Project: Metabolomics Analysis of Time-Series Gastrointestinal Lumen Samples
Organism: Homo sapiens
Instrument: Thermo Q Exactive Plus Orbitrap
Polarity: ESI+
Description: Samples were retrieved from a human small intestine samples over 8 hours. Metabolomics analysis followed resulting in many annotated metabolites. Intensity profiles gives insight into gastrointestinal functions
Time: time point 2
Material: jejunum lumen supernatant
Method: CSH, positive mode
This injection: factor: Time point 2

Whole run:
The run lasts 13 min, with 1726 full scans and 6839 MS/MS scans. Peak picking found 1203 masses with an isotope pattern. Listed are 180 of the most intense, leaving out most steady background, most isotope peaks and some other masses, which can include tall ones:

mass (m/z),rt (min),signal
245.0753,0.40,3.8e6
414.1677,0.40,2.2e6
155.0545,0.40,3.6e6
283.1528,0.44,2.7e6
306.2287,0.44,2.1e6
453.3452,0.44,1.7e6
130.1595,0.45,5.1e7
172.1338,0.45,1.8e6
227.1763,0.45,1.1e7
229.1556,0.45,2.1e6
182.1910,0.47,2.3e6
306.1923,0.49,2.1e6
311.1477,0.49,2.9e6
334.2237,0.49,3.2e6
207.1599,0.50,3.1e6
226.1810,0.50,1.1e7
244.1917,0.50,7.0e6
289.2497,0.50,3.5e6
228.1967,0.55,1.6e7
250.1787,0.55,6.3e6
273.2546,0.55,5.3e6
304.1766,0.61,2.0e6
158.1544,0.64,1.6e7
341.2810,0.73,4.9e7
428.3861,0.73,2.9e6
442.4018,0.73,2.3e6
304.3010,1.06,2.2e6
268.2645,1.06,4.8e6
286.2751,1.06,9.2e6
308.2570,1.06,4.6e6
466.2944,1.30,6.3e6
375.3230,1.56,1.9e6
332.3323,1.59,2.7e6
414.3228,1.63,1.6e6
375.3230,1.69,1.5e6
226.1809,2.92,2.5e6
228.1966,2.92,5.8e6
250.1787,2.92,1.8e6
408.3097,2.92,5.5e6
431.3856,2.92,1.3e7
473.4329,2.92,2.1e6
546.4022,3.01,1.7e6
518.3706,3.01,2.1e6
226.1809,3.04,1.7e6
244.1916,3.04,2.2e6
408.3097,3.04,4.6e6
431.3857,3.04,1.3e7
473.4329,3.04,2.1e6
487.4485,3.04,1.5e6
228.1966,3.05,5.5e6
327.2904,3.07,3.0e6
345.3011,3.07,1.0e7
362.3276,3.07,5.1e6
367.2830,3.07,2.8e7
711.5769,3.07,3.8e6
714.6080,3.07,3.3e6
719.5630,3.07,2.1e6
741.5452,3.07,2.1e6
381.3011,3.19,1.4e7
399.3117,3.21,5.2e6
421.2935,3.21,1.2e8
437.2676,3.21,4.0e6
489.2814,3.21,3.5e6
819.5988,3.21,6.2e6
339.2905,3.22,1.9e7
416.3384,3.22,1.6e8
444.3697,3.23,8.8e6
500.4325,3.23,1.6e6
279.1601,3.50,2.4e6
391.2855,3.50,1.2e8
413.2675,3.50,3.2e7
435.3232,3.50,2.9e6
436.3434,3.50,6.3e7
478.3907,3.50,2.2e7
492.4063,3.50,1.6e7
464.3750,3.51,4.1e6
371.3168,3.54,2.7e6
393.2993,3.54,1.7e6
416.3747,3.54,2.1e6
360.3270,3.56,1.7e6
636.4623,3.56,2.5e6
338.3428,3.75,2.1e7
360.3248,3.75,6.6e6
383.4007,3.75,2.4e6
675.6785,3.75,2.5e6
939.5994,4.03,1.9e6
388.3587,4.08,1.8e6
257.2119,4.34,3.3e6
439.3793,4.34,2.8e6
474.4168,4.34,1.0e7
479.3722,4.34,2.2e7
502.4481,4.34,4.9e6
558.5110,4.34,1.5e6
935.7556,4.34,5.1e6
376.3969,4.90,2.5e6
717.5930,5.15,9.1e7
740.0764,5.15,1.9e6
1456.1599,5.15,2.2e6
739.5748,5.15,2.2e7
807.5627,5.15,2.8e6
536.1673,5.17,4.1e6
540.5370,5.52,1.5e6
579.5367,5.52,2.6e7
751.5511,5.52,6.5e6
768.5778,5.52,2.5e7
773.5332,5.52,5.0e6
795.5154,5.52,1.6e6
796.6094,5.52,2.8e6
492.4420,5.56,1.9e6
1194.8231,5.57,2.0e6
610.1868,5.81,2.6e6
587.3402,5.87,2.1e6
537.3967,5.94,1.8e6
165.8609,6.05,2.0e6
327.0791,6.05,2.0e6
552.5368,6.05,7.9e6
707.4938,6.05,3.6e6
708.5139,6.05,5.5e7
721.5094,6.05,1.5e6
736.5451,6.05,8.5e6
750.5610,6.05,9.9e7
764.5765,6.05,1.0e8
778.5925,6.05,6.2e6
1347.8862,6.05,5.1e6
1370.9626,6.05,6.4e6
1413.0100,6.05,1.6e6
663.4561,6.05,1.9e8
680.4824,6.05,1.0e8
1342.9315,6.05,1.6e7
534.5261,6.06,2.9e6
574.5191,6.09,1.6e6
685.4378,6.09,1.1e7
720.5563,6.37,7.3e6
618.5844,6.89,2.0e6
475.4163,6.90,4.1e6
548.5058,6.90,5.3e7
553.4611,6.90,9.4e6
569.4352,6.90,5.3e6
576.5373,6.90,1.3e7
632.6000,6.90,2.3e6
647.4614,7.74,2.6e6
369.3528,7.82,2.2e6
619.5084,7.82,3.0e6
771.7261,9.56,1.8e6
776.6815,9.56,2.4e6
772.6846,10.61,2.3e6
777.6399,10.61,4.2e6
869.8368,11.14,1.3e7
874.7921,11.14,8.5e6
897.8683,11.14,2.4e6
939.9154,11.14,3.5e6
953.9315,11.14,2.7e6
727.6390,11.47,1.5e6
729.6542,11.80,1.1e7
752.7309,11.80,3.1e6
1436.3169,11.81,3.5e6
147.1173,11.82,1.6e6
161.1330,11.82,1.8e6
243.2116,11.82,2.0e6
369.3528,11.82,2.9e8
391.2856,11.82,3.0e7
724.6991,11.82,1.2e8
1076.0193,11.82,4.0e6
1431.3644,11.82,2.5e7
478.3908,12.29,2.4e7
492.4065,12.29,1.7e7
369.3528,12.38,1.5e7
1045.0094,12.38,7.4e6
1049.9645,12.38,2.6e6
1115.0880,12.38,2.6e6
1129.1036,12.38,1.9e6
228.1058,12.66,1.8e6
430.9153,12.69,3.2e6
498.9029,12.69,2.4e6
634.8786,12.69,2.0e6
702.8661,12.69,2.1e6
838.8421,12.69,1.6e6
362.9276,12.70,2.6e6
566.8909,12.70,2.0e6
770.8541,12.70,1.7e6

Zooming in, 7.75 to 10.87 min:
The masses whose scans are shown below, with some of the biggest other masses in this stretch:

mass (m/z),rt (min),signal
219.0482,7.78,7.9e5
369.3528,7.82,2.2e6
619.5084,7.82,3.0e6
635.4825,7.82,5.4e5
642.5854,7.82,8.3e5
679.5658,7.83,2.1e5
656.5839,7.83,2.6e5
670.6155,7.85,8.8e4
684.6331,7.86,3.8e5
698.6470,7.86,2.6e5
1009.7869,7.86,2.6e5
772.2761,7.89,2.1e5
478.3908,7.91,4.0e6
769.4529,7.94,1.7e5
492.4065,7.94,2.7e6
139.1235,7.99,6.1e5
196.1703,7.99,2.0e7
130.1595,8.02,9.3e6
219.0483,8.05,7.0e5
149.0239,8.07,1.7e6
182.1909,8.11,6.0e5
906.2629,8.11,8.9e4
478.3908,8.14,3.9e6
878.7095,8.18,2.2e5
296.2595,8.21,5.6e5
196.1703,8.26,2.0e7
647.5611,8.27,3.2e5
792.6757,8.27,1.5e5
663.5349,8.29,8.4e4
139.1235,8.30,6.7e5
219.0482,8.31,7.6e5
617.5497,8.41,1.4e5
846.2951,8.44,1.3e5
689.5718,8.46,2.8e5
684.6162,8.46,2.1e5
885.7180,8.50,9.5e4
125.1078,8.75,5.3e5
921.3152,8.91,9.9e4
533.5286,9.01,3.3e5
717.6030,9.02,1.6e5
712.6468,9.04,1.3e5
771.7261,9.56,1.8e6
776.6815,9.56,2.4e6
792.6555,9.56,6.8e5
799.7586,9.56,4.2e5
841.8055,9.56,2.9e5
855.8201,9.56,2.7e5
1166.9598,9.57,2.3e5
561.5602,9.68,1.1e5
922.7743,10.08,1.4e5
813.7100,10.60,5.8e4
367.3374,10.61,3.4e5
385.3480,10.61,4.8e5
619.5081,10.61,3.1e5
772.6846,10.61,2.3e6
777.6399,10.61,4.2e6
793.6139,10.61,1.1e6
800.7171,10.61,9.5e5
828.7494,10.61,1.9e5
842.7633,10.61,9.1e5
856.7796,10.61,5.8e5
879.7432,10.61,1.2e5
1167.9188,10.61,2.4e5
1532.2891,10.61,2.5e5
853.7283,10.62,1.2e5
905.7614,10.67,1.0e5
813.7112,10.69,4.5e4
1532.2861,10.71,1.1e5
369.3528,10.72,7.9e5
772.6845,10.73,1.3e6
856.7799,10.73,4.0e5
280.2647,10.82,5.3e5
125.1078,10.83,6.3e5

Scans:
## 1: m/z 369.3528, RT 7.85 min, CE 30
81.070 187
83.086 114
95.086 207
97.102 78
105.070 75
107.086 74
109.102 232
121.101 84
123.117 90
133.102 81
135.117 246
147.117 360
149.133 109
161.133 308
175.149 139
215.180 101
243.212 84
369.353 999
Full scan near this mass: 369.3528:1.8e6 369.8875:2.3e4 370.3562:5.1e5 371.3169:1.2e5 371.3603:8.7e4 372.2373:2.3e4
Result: Ion formula C27H45+; adduct and structure open. Class: Steroids and steroid derivatives.
Assigned peaks:
- m/z 81.070 C6H9+
- m/z 83.086 C6H11+
- m/z 95.086 C7H11+
- m/z 97.102 C7H13+
- m/z 105.070 C8H9+
- m/z 107.086 C8H11+
- m/z 109.102 C8H13+
- m/z 121.101 C9H13+
- m/z 123.117 C9H15+
- m/z 133.102 C10H13+
- m/z 135.117 C10H15+
- m/z 147.117 C11H15+
- m/z 149.133 C11H17+
- m/z 161.133 C12H17+
- m/z 175.149 C13H19+
- m/z 215.180 C16H23+
- m/z 243.212 C18H27+
- m/z 369.353 precursor

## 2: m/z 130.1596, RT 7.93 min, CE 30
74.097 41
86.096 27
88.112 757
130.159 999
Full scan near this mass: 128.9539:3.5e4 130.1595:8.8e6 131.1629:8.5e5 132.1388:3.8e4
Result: Ion formula C8H20N+; adduct and structure open. Class: Organonitrogen compounds.
Assigned peaks:
- m/z 74.097 C4H12N+ loss of C4H8
- m/z 88.112 C5H14N+ loss of C3H6
- m/z 130.159 precursor

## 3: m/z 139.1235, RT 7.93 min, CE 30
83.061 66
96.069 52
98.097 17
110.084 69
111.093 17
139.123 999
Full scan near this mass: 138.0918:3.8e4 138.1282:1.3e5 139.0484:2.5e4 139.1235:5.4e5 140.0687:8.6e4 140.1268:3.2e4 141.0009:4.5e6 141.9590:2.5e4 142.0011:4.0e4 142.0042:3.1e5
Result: Ion formula C8H15N2+; adduct and structure open.
Possible structures (probability):
- C4mim, CCCCn1cc[n+](C)c1 as [M]+ 20%
- 5-butan-2-yl-2-methyl-1H-imidazole, CCC(C)c1cnc(C)[nH]1 as [M+H]+ 9%
- 5-butan-2-yl-1-methylimidazole, CCC(C)c1cncn1C as [M+H]+ 5%
- other 66%
Assigned peaks:
- m/z 83.061 C4H7N2+ loss of C4H8
- m/z 98.097 C6H12N+ loss of C2H3N
- m/z 111.093 C6H11N2+ loss of C2H4
- m/z 139.123 precursor

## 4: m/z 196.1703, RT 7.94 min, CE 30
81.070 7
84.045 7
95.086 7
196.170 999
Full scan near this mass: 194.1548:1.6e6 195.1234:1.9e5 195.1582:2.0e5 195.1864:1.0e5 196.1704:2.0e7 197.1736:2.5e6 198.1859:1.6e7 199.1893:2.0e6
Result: Ion formula C12H22NO+; adduct and structure open.
Assigned peaks:
- m/z 81.070 C6H9+
- m/z 84.045 C4H6NO+
- m/z 95.086 C7H11+
- m/z 196.170 precursor

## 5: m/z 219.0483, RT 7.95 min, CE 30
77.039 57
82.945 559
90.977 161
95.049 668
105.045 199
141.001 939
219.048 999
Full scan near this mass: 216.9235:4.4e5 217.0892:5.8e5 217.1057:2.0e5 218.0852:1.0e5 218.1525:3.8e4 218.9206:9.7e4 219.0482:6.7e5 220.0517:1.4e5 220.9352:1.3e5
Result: C12H10O2S, seen as [M+H]+; assigned to Diphenylsulfone, O=S(=O)(c1ccccc1)c1ccccc1. Class: Benzene and substituted derivatives.
Possible structures for C12H10O2S [M+H]+ (probability):
- Diphenylsulfone, O=S(=O)(c1ccccc1)c1ccccc1 91%
- other 9%
Assigned peaks:
- m/z 77.039 C6H5+ phenyl
- m/z 95.049 C6H7O+
- m/z 141.001 C6H5O2S+ (piece *S(=O)(=O)c1ccccc1)
- m/z 219.048 precursor

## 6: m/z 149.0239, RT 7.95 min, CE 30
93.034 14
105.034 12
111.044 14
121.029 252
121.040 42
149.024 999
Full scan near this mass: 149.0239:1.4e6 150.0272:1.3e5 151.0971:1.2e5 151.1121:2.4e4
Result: Ion formula C8H5O3+; adduct and structure open. May be an in-source fragment.
Assigned peaks:
- m/z 93.034 C6H5O+ loss of C2O2
- m/z 105.034 C7H5O+ loss of CO2
- m/z 121.029 C7H5O2+ loss of CO
- m/z 149.024 precursor

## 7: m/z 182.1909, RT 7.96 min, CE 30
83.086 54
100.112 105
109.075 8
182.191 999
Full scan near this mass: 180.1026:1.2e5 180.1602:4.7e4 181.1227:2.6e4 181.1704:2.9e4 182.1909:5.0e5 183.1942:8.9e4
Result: Ion formula C12H24N+; adduct and structure open.
Assigned peaks:
- m/z 83.086 C6H11+ loss of C6H13N
- m/z 100.112 C6H14N+ loss of C6H10
- m/z 182.191 precursor

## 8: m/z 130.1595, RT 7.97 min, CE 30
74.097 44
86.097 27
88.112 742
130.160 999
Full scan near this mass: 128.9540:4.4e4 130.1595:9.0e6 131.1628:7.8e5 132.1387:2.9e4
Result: Ion formula C8H20N+; adduct and structure open. Class: Organonitrogen compounds.
Assigned peaks:
- m/z 74.097 C4H12N+ loss of C4H8
- m/z 88.112 C5H14N+ loss of C3H6
- m/z 130.160 precursor

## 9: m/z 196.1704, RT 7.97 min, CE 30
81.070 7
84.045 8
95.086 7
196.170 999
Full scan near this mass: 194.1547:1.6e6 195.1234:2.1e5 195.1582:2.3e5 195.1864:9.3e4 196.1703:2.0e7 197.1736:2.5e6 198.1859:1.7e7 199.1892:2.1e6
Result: Ion formula C12H22NO+; adduct and structure open.
Assigned peaks:
- m/z 81.070 C6H9+
- m/z 84.045 C4H6NO+
- m/z 95.086 C7H11+
- m/z 196.170 precursor

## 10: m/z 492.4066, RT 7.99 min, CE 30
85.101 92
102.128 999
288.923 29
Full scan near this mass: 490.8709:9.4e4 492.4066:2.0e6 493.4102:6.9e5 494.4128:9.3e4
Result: Ion formula probably C30H54NO4+.
Assigned peaks:
- m/z 85.101 C6H13+

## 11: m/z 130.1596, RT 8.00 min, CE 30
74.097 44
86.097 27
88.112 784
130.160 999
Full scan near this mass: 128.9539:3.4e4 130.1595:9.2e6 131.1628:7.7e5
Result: Ion formula C8H20N+; adduct and structure open. Class: Organonitrogen compounds.
Assigned peaks:
- m/z 74.097 C4H12N+ loss of C4H8
- m/z 88.112 C5H14N+ loss of C3H6
- m/z 130.160 precursor

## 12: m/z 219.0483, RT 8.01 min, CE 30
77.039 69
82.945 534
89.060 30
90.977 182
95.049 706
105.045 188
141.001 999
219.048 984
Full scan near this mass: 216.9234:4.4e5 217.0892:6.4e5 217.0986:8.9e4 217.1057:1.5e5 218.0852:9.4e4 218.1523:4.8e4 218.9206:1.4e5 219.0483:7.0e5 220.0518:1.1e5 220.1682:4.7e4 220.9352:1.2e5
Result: C12H10O2S, seen as [M+H]+; assigned to Diphenylsulfone, O=S(=O)(c1ccccc1)c1ccccc1. Class: Benzene and substituted derivatives.
Possible structures for C12H10O2S [M+H]+ (probability):
- Diphenylsulfone, O=S(=O)(c1ccccc1)c1ccccc1 91%
- other 9%
Assigned peaks:
- m/z 77.039 C6H5+ phenyl
- m/z 95.049 C6H7O+
- m/z 141.001 C6H5O2S+ (piece *S(=O)(=O)c1ccccc1)
- m/z 219.048 precursor

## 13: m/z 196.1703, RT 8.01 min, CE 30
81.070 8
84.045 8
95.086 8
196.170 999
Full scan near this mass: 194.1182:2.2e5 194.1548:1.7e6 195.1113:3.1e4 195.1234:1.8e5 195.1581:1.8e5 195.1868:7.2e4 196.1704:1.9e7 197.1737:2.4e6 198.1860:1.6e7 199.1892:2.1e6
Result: Ion formula C12H22NO+; adduct and structure open.
Assigned peaks:
- m/z 81.070 C6H9+
- m/z 84.045 C4H6NO+
- m/z 95.086 C7H11+
- m/z 196.170 precursor

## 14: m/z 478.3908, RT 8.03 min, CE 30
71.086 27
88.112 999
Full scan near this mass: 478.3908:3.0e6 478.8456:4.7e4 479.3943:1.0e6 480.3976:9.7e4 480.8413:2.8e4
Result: Ion formula C29H52NO4+; adduct and structure open. Class: Steroids and steroid derivatives.
Assigned peaks:
- m/z 88.112 C5H14N+

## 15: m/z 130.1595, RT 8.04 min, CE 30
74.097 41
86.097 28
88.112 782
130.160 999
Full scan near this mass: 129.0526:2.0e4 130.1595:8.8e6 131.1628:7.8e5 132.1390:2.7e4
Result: Ion formula C8H20N+; adduct and structure open. Class: Organonitrogen compounds.
Assigned peaks:
- m/z 74.097 C4H12N+ loss of C4H8
- m/z 88.112 C5H14N+ loss of C3H6
- m/z 130.160 precursor

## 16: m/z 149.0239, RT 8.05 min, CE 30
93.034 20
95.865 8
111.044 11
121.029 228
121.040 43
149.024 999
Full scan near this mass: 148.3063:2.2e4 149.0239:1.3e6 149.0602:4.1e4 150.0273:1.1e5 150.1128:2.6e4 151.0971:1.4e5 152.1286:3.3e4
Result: Ion formula C8H5O3+; adduct and structure open. May be an in-source fragment.
Assigned peaks:
- m/z 93.034 C6H5O+ loss of C2O2
- m/z 121.029 C7H5O2+ loss of CO
- m/z 149.024 precursor

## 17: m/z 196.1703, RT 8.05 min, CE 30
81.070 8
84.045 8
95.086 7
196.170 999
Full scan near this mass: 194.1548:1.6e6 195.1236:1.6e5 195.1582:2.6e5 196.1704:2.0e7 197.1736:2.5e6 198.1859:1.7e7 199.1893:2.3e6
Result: Ion formula C12H22NO+; adduct and structure open.
Assigned peaks:
- m/z 81.070 C6H9+
- m/z 84.045 C4H6NO+
- m/z 95.086 C7H11+
- m/z 196.170 precursor

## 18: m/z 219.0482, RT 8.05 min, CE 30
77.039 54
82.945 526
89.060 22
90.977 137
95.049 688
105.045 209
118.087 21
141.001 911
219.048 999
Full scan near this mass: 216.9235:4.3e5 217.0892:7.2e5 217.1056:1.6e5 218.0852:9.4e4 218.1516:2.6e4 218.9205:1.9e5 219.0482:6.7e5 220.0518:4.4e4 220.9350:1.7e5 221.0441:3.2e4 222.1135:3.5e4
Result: C12H10O2S, seen as [M+H]+; assigned to Diphenylsulfone, O=S(=O)(c1ccccc1)c1ccccc1. Class: Benzene and substituted derivatives.
Possible structures for C12H10O2S [M+H]+ (probability):
- Diphenylsulfone, O=S(=O)(c1ccccc1)c1ccccc1 91%
- other 9%
Assigned peaks:
- m/z 77.039 C6H5+ phenyl
- m/z 95.049 C6H7O+
- m/z 141.001 C6H5O2S+ (piece *S(=O)(=O)c1ccccc1)
- m/z 219.048 precursor

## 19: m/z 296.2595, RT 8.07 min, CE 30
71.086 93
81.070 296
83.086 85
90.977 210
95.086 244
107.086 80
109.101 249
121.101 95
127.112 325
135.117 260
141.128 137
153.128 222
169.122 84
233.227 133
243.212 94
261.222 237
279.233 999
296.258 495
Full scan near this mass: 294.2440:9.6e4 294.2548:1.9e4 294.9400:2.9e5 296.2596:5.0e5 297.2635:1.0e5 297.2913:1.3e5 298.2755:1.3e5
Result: Ion formula C18H34NO2+; adduct and structure open.
Assigned peaks:
- m/z 71.086 C5H11+
- m/z 81.070 C6H9+
- m/z 83.086 C6H11+
- m/z 95.086 C7H11+
- m/z 107.086 C8H11+
- m/z 109.101 C8H13+
- m/z 121.101 C9H13+
- m/z 127.112 C8H15O+
- m/z 135.117 C10H15+
- m/z 141.128 C9H17O+
- m/z 153.128 C10H17O+
- m/z 233.227 C17H29+ loss of CH5NO2
- m/z 243.212 C18H27+ loss of 2 H2O + NH3
- m/z 261.222 C18H29O+ loss of H2O + NH3
- m/z 279.233 C18H31O2+ loss of NH3
- m/z 296.258 precursor

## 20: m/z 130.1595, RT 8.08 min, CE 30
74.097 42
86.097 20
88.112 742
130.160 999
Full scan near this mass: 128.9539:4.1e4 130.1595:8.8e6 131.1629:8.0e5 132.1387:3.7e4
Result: Ion formula C8H20N+; adduct and structure open. Class: Organonitrogen compounds.
Assigned peaks:
- m/z 74.097 C4H12N+ loss of C4H8
- m/z 88.112 C5H14N+ loss of C3H6
- m/z 130.160 precursor

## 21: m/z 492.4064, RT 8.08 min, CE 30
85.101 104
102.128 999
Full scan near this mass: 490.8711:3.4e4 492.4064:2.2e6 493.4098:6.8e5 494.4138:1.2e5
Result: Ion formula probably C30H54NO4+.
Assigned peaks:
- m/z 85.101 C6H13+

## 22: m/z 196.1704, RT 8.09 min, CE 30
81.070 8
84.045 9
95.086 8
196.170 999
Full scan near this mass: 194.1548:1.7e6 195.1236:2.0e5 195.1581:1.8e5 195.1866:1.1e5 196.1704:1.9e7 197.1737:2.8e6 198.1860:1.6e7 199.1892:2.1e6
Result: Ion formula C12H22NO+; adduct and structure open.
Assigned peaks:
- m/z 81.070 C6H9+
- m/z 84.045 C4H6NO+
- m/z 95.086 C7H11+
- m/z 196.170 precursor

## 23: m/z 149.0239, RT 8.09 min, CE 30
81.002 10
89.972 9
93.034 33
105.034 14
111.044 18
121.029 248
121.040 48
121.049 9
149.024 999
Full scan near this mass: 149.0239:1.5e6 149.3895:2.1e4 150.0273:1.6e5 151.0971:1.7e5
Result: Ion formula C8H5O3+; adduct and structure open. May be an in-source fragment.
Assigned peaks:
- m/z 93.034 C6H5O+ loss of C2O2
- m/z 105.034 C7H5O+ loss of CO2
- m/z 121.029 C7H5O2+ loss of CO
- m/z 149.024 precursor

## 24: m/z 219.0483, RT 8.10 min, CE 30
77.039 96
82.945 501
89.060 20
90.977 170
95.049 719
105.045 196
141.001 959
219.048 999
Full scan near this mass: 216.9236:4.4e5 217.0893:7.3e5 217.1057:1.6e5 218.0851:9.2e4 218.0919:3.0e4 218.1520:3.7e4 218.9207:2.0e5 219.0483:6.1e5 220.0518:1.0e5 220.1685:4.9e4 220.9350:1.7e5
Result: C12H10O2S, seen as [M+H]+; assigned to Diphenylsulfone, O=S(=O)(c1ccccc1)c1ccccc1. Class: Benzene and substituted derivatives.
Possible structures for C12H10O2S [M+H]+ (probability):
- Diphenylsulfone, O=S(=O)(c1ccccc1)c1ccccc1 91%
- other 9%
Assigned peaks:
- m/z 77.039 C6H5+ phenyl
- m/z 95.049 C6H7O+
- m/z 141.001 C6H5O2S+ (piece *S(=O)(=O)c1ccccc1)
- m/z 219.048 precursor

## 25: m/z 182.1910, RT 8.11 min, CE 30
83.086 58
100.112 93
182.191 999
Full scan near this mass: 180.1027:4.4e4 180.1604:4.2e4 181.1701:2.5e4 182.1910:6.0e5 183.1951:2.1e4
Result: Ion formula C12H24N+; adduct and structure open.
Assigned peaks:
- m/z 83.086 C6H11+ loss of C6H13N
- m/z 100.112 C6H14N+ loss of C6H10
- m/z 182.191 precursor

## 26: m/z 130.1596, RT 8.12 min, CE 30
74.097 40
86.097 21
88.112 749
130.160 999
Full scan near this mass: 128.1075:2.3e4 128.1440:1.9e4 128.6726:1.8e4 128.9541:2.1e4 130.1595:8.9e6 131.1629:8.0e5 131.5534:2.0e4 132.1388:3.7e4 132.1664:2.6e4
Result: Ion formula C8H20N+; adduct and structure open. Class: Organonitrogen compounds.
Assigned peaks:
- m/z 74.097 C4H12N+ loss of C4H8
- m/z 88.112 C5H14N+ loss of C3H6
- m/z 130.160 precursor

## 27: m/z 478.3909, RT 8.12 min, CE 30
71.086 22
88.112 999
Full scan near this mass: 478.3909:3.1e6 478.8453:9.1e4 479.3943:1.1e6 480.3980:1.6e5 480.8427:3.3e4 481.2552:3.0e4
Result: Ion formula C29H52NO4+; adduct and structure open.
Assigned peaks:
- m/z 88.112 C5H14N+

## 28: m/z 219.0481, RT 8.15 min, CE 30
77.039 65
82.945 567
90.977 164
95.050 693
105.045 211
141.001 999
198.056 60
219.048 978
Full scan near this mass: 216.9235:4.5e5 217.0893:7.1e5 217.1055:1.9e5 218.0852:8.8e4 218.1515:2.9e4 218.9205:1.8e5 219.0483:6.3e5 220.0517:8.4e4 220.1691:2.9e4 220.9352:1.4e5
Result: C12H10O2S, seen as [M+H]+; assigned to Diphenylsulfone, O=S(=O)(c1ccccc1)c1ccccc1. Class: Benzene and substituted derivatives.
Possible structures for C12H10O2S [M+H]+ (probability):
- Diphenylsulfone, O=S(=O)(c1ccccc1)c1ccccc1 91%
- other 9%
Assigned peaks:
- m/z 77.039 C6H5+ phenyl
- m/z 95.050 C6H7O+
- m/z 141.001 C6H5O2S+ (piece *S(=O)(=O)c1ccccc1)
- m/z 219.048 precursor

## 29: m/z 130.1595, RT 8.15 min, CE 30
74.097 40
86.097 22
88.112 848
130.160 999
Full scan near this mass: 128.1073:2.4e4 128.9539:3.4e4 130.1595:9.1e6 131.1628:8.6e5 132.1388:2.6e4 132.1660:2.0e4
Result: Ion formula C8H20N+; adduct and structure open. Class: Organonitrogen compounds.
Assigned peaks:
- m/z 74.097 C4H12N+ loss of C4H8
- m/z 88.112 C5H14N+ loss of C3H6
- m/z 130.160 precursor

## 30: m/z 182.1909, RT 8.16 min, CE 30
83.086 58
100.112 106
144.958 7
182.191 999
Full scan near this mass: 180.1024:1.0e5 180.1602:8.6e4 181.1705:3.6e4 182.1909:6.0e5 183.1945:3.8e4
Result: Ion formula C12H24N+; adduct and structure open.
Assigned peaks:
- m/z 83.086 C6H11+ loss of C6H13N
- m/z 100.112 C6H14N+ loss of C6H10
- m/z 182.191 precursor

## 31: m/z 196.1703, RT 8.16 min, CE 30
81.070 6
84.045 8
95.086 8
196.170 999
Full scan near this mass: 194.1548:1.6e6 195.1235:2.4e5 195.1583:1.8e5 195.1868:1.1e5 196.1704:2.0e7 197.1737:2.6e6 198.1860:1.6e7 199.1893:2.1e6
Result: Ion formula C12H22NO+; adduct and structure open.
Assigned peaks:
- m/z 81.070 C6H9+
- m/z 84.045 C4H6NO+
- m/z 95.086 C7H11+
- m/z 196.170 precursor

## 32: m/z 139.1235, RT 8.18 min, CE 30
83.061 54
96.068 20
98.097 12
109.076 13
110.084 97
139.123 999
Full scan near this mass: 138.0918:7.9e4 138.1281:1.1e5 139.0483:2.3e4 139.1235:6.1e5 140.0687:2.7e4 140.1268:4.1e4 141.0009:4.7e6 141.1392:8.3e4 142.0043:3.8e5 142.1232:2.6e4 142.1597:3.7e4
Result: Ion formula C8H15N2+; adduct and structure open.
Possible structures (probability):
- C4mim, CCCCn1cc[n+](C)c1 as [M]+ 20%
- 5-butan-2-yl-2-methyl-1H-imidazole, CCC(C)c1cnc(C)[nH]1 as [M+H]+ 9%
- 5-butan-2-yl-1-methylimidazole, CCC(C)c1cncn1C as [M+H]+ 5%
- other 66%
Assigned peaks:
- m/z 83.061 C4H7N2+ loss of C4H8
- m/z 98.097 C6H12N+ loss of C2H3N
- m/z 109.076 C6H9N2+ loss of C2H6
- m/z 139.123 precursor

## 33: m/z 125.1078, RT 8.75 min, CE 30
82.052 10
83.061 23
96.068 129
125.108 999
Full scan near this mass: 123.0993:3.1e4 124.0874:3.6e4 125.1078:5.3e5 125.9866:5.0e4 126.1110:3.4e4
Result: Ion formula C7H13N2+; adduct and structure open.
Assigned peaks:
- m/z 83.061 C4H7N2+ loss of C3H6
- m/z 125.108 precursor

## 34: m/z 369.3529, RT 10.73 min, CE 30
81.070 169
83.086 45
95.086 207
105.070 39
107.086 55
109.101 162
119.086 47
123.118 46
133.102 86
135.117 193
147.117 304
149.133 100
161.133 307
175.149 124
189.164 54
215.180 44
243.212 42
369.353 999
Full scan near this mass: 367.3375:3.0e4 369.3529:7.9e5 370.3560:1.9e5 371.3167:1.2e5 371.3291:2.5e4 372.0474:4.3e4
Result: Ion formula C27H45+; adduct and structure open. Class: Steroids and steroid derivatives.
Assigned peaks:
- m/z 81.070 C6H9+
- m/z 83.086 C6H11+
- m/z 95.086 C7H11+
- m/z 105.070 C8H9+
- m/z 107.086 C8H11+
- m/z 109.101 C8H13+
- m/z 119.086 C9H11+
- m/z 123.118 C9H15+
- m/z 133.102 C10H13+
- m/z 135.117 C10H15+
- m/z 147.117 C11H15+
- m/z 149.133 C11H17+
- m/z 161.133 C12H17+
- m/z 175.149 C13H19+
- m/z 189.164 C14H21+
- m/z 215.180 C16H23+
- m/z 243.212 C18H27+
- m/z 369.353 precursor

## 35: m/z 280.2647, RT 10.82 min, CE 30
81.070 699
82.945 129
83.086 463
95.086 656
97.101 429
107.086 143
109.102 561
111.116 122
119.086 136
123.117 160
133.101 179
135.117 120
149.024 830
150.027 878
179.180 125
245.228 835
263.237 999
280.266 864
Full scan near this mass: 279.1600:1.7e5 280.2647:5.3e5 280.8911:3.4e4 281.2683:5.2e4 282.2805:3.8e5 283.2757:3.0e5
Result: Ion formula C18H34NO+; adduct and structure open.
Assigned peaks:
- m/z 81.070 C6H9+
- m/z 83.086 C6H11+
- m/z 95.086 C7H11+
- m/z 97.101 C7H13+
- m/z 107.086 C8H11+
- m/z 109.102 C8H13+
- m/z 111.116 C8H15+
- m/z 119.086 C9H11+
- m/z 123.117 C9H15+
- m/z 133.101 C10H13+
- m/z 135.117 C10H15+
- m/z 179.180 C13H23+
- m/z 245.228 C18H29+ loss of H2O + NH3
- m/z 263.237 C18H31O+ loss of NH3
- m/z 280.266 precursor

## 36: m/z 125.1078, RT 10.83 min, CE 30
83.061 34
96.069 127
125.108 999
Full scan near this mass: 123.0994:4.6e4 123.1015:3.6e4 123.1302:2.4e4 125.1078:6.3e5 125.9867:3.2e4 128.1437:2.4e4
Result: Ion formula C7H13N2+; adduct and structure open.
Assigned peaks:
- m/z 83.061 C4H7N2+ loss of C3H6
- m/z 125.108 precursor

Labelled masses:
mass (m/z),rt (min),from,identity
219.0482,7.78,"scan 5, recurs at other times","Diphenylsulfone, C12H10O2S [M+H]+, usually a lab contaminant (perhaps background, or a peak's tail)"
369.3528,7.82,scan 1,C27H45+
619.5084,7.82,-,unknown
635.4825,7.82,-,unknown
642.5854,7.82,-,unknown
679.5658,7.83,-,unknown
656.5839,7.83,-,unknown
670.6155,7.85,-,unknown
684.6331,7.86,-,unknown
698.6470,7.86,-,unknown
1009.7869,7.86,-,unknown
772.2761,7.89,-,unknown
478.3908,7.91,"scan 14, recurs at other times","C29H52NO4+ (perhaps background, or a peak's tail)"
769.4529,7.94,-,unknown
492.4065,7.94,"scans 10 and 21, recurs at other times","tentatively C30H54NO4+ (perhaps background, or a peak's tail)"
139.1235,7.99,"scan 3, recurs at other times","C8H15N2+ (perhaps background, or a peak's tail)"
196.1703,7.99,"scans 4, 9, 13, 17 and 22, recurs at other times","C12H22NO+ (perhaps background, or a peak's tail)"
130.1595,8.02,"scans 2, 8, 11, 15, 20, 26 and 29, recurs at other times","C8H20N+ (perhaps background, or a peak's tail)"
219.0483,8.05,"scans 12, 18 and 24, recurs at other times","Diphenylsulfone, C12H10O2S [M+H]+, usually a lab contaminant (perhaps background, or a peak's tail)"
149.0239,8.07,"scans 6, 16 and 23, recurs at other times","C8H5O3+ (perhaps background, or a peak's tail)"
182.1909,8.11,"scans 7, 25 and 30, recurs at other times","C12H24N+ (perhaps background, or a peak's tail)"
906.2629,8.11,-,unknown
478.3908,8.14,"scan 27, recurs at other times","C29H52NO4+ (perhaps background, or a peak's tail)"
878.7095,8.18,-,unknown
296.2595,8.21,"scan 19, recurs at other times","C18H34NO2+ (perhaps background, or a peak's tail)"
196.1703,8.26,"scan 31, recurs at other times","C12H22NO+ (perhaps background, or a peak's tail)"
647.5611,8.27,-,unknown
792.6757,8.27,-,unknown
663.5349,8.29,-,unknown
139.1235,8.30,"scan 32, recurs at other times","C8H15N2+ (perhaps background, or a peak's tail)"
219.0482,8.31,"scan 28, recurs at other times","Diphenylsulfone, C12H10O2S [M+H]+, usually a lab contaminant (perhaps background, or a peak's tail)"
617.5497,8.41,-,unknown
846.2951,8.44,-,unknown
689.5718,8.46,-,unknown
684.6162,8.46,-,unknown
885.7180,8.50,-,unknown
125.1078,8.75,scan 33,C7H13N2+
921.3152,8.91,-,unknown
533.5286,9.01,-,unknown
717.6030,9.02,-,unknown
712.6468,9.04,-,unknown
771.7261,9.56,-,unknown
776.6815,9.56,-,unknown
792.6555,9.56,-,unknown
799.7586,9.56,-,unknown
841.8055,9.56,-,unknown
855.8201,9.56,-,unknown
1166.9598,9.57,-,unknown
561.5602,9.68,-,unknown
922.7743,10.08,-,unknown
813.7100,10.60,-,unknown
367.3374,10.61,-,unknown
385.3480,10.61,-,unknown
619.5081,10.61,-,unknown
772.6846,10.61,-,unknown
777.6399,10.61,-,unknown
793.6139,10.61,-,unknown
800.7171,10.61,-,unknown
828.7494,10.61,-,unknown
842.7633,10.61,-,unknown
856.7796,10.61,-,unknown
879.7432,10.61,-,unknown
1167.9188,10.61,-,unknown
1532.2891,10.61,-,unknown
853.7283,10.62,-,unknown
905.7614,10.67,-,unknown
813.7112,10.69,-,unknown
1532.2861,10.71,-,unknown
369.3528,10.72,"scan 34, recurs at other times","C27H45+ (perhaps background, or a peak's tail)"
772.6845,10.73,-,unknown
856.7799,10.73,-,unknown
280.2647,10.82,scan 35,C18H34NO+
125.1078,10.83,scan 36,C7H13N2+